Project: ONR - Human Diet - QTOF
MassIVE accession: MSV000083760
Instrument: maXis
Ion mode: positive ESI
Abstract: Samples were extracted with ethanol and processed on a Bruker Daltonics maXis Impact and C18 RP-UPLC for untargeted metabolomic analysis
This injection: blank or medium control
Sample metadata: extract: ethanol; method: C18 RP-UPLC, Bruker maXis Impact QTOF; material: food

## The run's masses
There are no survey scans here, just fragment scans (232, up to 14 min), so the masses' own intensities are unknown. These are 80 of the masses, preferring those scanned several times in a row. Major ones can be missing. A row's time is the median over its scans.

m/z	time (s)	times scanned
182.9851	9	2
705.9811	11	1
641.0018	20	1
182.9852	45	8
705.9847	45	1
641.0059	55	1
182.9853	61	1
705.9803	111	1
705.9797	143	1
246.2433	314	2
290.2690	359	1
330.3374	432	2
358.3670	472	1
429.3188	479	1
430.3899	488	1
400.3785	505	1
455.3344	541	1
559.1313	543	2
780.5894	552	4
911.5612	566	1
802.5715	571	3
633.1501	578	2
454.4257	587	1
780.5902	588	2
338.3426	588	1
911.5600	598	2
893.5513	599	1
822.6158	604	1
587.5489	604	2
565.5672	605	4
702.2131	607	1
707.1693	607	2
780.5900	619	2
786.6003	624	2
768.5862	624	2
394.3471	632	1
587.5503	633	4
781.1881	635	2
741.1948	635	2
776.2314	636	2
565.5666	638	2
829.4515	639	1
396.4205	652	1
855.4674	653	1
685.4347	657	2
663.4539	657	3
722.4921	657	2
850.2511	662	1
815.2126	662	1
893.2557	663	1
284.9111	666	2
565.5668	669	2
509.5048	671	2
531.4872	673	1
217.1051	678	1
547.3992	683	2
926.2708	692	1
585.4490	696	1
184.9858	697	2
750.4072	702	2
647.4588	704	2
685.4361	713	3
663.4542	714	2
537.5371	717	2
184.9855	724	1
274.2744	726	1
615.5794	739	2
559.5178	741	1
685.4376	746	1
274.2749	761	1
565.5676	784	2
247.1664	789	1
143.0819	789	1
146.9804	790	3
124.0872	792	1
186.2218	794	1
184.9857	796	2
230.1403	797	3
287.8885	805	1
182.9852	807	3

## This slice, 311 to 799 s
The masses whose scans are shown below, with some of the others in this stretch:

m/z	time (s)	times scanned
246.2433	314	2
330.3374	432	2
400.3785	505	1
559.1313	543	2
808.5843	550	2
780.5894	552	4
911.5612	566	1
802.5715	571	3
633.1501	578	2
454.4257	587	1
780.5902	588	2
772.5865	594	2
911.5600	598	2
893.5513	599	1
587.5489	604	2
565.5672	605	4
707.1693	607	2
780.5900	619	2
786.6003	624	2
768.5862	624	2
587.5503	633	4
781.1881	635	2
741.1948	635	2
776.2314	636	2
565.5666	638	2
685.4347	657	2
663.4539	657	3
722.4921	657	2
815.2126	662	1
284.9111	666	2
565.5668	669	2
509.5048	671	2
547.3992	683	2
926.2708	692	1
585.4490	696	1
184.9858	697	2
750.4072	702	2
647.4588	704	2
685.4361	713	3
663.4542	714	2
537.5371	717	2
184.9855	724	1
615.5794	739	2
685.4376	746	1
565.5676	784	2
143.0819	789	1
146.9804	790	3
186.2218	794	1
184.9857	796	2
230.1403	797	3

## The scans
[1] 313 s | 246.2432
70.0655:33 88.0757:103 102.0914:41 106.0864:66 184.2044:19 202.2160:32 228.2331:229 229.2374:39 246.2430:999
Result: Ion formula C14H32NO2+; adduct and structure open. Likely class: Fatty Acyls.
Peak assignments:
  m/z 202.2160 C12H28NO+ loss of C2H4O
  m/z 228.2331 C14H30NO+ loss of H2O
  m/z 246.2430 C14H32NO2+ precursor

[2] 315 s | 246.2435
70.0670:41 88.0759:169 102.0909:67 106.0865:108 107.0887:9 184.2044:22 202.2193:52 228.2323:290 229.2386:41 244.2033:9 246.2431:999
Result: Ion formula C14H32NO2+; adduct and structure open.
Peak assignments:
  m/z 228.2323 C14H30NO+ loss of H2O
  m/z 246.2431 C14H32NO2+ precursor

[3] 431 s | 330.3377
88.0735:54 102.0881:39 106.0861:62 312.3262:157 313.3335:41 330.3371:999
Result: Ion formula C20H44NO2+; adduct and structure open.
Peak assignments:
  m/z 312.3262 C20H42NO+ loss of H2O
  m/z 330.3371 C20H44NO2+ precursor

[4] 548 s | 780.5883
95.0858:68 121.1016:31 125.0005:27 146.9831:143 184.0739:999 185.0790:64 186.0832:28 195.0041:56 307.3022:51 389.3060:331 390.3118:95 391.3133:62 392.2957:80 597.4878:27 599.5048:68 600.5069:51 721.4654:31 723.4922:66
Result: Ion formula C45H83NO7P+; adduct and structure open. Likely class: Glycerophospholipids.
Peak assignments:
  m/z 95.0858 C7H11+
  m/z 184.0739 C5H15NO4P+
  m/z 389.3060 C25H41O3+
  m/z 392.2957 C27H38NO+
  m/z 599.5048 C39H67O4+

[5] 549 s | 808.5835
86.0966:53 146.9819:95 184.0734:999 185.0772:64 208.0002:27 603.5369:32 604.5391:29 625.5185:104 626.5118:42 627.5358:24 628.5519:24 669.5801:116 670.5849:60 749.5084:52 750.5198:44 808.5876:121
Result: Ion formula probably C44H84NNaO8P+. A better scan would help confirm this.
Peak assignments:
  m/z 86.0966 C5H12N+
  m/z 146.9819 C2H5NaO4P+
  m/z 669.5801 C42H78NaO4+
  m/z 749.5084 C41H75NaO8P+ loss of C3H9N
  m/z 808.5876 C44H84NNaO8P+ precursor

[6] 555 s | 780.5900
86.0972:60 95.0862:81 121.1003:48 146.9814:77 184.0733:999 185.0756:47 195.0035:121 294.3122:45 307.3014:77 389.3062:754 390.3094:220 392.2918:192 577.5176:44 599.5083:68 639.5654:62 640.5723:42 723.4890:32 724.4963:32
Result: Ion formula C45H83NO7P+; adduct and structure open.
Peak assignments:
  m/z 86.0972 C5H12N+
  m/z 95.0862 C7H11+
  m/z 121.1003 C9H13+
  m/z 184.0733 C5H15NO4P+
  m/z 389.3062 C25H41O3+
  m/z 392.2918 C20H43NO4P+
  m/z 577.5176 C37H69O4+

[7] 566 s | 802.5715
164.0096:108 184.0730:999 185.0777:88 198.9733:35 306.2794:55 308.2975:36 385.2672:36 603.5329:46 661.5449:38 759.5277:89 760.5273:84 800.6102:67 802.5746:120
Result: The ion is best explained as C47H81NO7P+.
Peak assignments:
  m/z 184.0730 C5H15NO4P+
  m/z 306.2794 C20H36NO+
  m/z 603.5329 C39H71O4+
  m/z 760.5273 C44H75NO7P+ loss of C3H6
  m/z 802.5746 C47H81NO7P+ precursor

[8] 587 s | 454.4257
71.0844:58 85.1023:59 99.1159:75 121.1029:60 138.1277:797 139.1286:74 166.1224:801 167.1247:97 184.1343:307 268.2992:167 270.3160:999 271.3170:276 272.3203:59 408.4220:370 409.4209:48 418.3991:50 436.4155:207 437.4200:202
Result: Tentatively 10-(octadecylamino)-10-oxodecanoic acid, CCCCCCCCCCCCCCCCCCNC(=O)CCCCCCCCC(=O)O or a related isomer (C28H55NO3, [M+H]+).
Peak assignments:
  m/z 138.1277 C9H16N+
  m/z 166.1224 C10H16NO+
  m/z 184.1343 C10H18NO2+
  m/z 268.2992 C18H38N+
  m/z 270.3160 C18H40N+
  m/z 436.4155 C28H54NO2+ loss of H2O

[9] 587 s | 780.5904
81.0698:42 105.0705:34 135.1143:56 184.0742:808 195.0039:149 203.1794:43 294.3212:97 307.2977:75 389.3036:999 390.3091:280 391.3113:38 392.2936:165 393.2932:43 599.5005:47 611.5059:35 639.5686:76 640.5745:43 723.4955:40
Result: Ion formula C45H83NO7P+; adduct and structure open. Likely class: Glycerophospholipids.
Peak assignments:
  m/z 81.0698 C6H9+
  m/z 184.0742 C5H15NO4P+
  m/z 203.1794 C15H23+
  m/z 389.3036 C25H41O3+

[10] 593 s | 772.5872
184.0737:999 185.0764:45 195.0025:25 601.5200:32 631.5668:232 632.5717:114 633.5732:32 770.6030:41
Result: Ion formula C43H83NO8P+; adduct and structure open. Likely class: Glycerophospholipids.
Peak assignments:
  m/z 184.0737 C5H15NO4P+
  m/z 631.5668 C41H75O4+

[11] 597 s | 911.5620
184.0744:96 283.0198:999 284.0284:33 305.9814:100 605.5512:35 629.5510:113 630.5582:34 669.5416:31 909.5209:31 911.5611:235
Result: Ion C47H85NaO13P+, likely [M+Na]+ of C47H85O13P; structure open.
Peak assignments:
  m/z 283.0198 C6H13NaO9P+
  m/z 629.5510 C41H73O4+
  m/z 911.5611 C47H85NaO13P+ precursor

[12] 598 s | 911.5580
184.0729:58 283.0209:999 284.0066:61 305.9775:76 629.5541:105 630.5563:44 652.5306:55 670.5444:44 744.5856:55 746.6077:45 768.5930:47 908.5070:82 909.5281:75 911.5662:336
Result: Ion C47H85NaO13P+, likely [M+Na]+ of C47H85O13P; structure open.

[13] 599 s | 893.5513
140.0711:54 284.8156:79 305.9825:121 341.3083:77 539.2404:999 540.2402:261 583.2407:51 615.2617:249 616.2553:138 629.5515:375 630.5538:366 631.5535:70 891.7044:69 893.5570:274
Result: Ion formula probably C47H83NaO12P+. Another ion of the same compound would help confirm this.
Peak assignments:
  m/z 629.5515 C41H73O4+
  m/z 893.5570 C47H83NaO12P+ precursor

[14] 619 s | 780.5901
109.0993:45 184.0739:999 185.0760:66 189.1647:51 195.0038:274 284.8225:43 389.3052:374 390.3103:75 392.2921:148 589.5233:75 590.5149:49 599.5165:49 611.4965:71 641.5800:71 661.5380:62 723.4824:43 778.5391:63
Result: Precursor ion composition C45H83NO7P+; no structure assigned.
Peak assignments:
  m/z 184.0739 C5H15NO4P+
  m/z 189.1647 C14H21+
  m/z 389.3052 C25H41O3+
  m/z 392.2921 C20H43NO4P+
  m/z 590.5149 C37H68NO4+

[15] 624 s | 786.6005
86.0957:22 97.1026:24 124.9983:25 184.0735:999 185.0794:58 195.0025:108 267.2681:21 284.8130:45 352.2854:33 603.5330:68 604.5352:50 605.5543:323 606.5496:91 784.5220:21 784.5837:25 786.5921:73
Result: Lipid: PC 36:2 (C44H84NO8P, [M+H]+).
Peak assignments:
  m/z 184.0735 C5H15NO4P+
  m/z 603.5330 C39H71O4+
  m/z 605.5543 C42H71NO+•
  m/z 786.5921 C44H85NO8P+ precursor

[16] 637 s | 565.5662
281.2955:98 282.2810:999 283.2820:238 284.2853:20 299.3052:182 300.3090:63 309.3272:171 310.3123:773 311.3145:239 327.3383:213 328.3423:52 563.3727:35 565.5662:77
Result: Ion formula probably C36H73N2O2+. This spectrum alone may not be enough to confirm it.

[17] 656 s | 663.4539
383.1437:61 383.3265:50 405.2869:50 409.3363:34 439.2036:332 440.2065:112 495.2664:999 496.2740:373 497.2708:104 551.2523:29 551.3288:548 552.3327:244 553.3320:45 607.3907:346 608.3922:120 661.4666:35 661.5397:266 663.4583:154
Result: Tris(2,4-di-tert-butylphenyl)phosphate, C42H63O4P, [M+H]+, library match (level 2). SMILES CC(C)(C)c1ccc(OP(=O)(Oc2ccc(C(C)(C)C)cc2C(C)(C)C)Oc2ccc(C(C)(C)C)cc2C(C)(C)C)c(C(C)(C)C)c1.
Peak assignments:
  m/z 439.2036 C26H32O4P+
  m/z 495.2664 C30H40O4P+
  m/z 496.2740 C30H41O4P+•
  m/z 551.3288 C34H48O4P+
  m/z 607.3907 C38H56O4P+ loss of C4H8
  m/z 663.4583 C42H64O4P+ precursor

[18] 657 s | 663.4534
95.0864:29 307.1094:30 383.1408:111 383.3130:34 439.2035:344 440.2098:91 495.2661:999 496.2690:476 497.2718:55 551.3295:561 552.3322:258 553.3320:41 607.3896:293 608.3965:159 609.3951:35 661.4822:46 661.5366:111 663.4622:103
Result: [M+H]+ of Tris(2,4-di-tert-butylphenyl)phosphate (C42H63O4P); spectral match. CC(C)(C)c1ccc(OP(=O)(Oc2ccc(C(C)(C)C)cc2C(C)(C)C)Oc2ccc(C(C)(C)C)cc2C(C)(C)C)c(C(C)(C)C)c1.
Peak assignments:
  m/z 383.1408 C22H24O4P+
  m/z 439.2035 C26H32O4P+
  m/z 495.2661 C30H40O4P+
  m/z 551.3295 C34H48O4P+
  m/z 607.3896 C38H56O4P+ loss of C4H8

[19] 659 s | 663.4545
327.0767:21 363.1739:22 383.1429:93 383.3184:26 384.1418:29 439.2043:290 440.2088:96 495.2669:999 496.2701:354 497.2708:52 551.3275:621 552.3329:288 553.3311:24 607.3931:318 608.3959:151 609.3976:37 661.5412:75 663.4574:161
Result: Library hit: Tris(2,4-di-tert-butylphenyl)phosphate; C42H63O4P; [M+H]+; CC(C)(C)c1ccc(OP(=O)(Oc2ccc(C(C)(C)C)cc2C(C)(C)C)Oc2ccc(C(C)(C)C)cc2C(C)(C)C)c(C(C)(C)C)c1.
Peak assignments:
  m/z 439.2043 C26H32O4P+
  m/z 495.2669 C30H40O4P+
  m/z 551.3275 C34H48O4P+
  m/z 607.3931 C38H56O4P+ loss of C4H8
  m/z 663.4574 C42H64O4P+ precursor

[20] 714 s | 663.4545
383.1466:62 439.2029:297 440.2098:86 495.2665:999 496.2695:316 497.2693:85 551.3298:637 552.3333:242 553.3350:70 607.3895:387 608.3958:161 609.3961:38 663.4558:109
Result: Level 2: Tris(2,4-di-tert-butylphenyl)phosphate | C42H63O4P | [M+H]+ | C(C)(C)(C)c1ccc(OP(=O)(Oc2ccc(C(C)(C)C)cc2C(C)(C)C)Oc2ccc(C(C)(C)C)cc2C(C)(C)C)c(C(C)(C)C)c1.
Peak assignments:
  m/z 439.2029 C26H32O4P+
  m/z 495.2665 C30H40O4P+
  m/z 551.3298 C34H48O4P+
  m/z 607.3895 C38H56O4P+ loss of C4H8

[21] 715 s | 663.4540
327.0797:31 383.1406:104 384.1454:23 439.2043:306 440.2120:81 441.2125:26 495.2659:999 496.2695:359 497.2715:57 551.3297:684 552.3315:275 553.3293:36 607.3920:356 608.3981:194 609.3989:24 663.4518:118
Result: Neutral formula C42H63O4P ([M+H]+); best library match Tris(2,4-di-tert-butylphenyl)phosphate, SMILES CC(C)(C)c1ccc(OP(=O)(Oc2ccc(C(C)(C)C)cc2C(C)(C)C)Oc2ccc(C(C)(C)C)cc2C(C)(C)C)c(C(C)(C)C)c1.
Peak assignments:
  m/z 383.1406 C22H24O4P+
  m/z 439.2043 C26H32O4P+
  m/z 495.2659 C30H40O4P+
  m/z 551.3297 C34H48O4P+
  m/z 607.3920 C38H56O4P+ loss of C4H8
  m/z 608.3981 C38H57O4P+•
  m/z 663.4518 C42H64O4P+ precursor

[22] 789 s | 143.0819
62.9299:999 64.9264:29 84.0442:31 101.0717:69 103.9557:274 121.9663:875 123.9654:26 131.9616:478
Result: Ion formula probably C6H11N2O2+. Some main peaks are unassigned, so the spectrum may be mixed.

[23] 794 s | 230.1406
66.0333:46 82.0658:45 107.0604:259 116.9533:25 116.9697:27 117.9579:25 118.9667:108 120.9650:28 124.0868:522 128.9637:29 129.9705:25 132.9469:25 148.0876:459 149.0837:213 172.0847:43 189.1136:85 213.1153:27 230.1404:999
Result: Ion formula C12H16N5+; adduct and structure open. Likely class: Diazines.
Peak assignments:
  m/z 66.0333 C4H4N+
  m/z 82.0658 C5H8N+
  m/z 107.0604 C6H7N2+
  m/z 124.0868 C6H10N3+
  m/z 148.0876 C8H10N3+ loss of C4H6N2
  m/z 189.1136 C10H13N4+ loss of C2H3N
  m/z 230.1404 C12H16N5+ precursor

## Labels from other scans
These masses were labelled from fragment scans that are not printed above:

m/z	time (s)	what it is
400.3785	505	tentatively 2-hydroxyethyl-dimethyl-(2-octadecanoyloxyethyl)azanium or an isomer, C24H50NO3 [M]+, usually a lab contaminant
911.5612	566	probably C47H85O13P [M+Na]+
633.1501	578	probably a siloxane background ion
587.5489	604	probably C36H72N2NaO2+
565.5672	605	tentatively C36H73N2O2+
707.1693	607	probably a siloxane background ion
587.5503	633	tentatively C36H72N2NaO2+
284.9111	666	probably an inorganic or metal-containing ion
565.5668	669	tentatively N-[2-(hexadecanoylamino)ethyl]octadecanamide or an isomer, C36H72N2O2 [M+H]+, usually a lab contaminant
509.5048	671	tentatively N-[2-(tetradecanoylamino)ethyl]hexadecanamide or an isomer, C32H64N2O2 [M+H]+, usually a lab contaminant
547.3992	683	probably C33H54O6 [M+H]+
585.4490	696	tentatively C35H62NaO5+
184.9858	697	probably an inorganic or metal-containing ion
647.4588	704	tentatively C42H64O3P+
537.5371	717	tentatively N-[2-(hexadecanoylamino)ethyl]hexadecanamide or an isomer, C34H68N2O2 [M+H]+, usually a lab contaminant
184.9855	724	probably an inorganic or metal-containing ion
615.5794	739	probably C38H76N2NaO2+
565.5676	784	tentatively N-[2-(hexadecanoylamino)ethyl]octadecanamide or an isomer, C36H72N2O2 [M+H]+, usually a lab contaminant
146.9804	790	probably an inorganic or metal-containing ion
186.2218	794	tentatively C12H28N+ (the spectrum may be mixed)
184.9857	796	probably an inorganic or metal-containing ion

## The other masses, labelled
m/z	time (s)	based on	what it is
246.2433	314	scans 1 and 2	C14H32NO2+
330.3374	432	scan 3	C20H44NO2+
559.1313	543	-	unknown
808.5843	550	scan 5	tentatively C44H84NNaO8P+
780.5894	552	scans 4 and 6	C45H83NO7P+
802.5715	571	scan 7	C47H81NO7P+
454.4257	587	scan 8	tentatively 10-(octadecylamino)-10-oxodecanoic acid or an isomer, C28H55NO3 [M+H]+, usually a lab contaminant
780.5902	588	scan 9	C45H83NO7P+
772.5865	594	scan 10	C43H83NO8P+
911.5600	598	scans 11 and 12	probably C47H85O13P [M+Na]+
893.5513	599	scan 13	tentatively C47H83NaO12P+
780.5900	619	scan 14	C45H83NO7P+
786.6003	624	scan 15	PC 36:2, C44H84NO8P [M+H]+
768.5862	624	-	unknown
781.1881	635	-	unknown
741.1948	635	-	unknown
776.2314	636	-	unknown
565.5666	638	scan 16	tentatively C36H73N2O2+
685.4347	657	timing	probably [M+Na]+ of the molecule that gives 663.4539 (putatively Tris(2,4-di-tert-butylphenyl)phosphate), usually a lab contaminant
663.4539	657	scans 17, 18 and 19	putatively Tris(2,4-di-tert-butylphenyl)phosphate, C42H63O4P [M+H]+, usually a lab contaminant
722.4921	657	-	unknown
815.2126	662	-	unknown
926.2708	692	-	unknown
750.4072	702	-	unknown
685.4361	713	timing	probably [M+Na]+ of the molecule that gives 663.4542 (putatively Tris(2,4-di-tert-butylphenyl)phosphate), usually a lab contaminant
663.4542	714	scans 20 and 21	putatively Tris(2,4-di-tert-butylphenyl)phosphate, C42H63O4P [M+H]+, usually a lab contaminant
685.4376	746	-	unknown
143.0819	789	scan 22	tentatively C6H11N2O2+ (the spectrum may be mixed)
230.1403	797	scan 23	C12H16N5+

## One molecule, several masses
- At 657 s, 2 masses probably come from one molecule, putatively Tris(2,4-di-tert-butylphenyl)phosphate (C42H63O4P), usually a lab contaminant: 663.4539 [M+H]+ and 685.4347 [M+Na]+.
- At 714 s, 2 masses probably come from one molecule, putatively Tris(2,4-di-tert-butylphenyl)phosphate (C42H63O4P), usually a lab contaminant: 663.4542 [M+H]+ and 685.4361 [M+Na]+.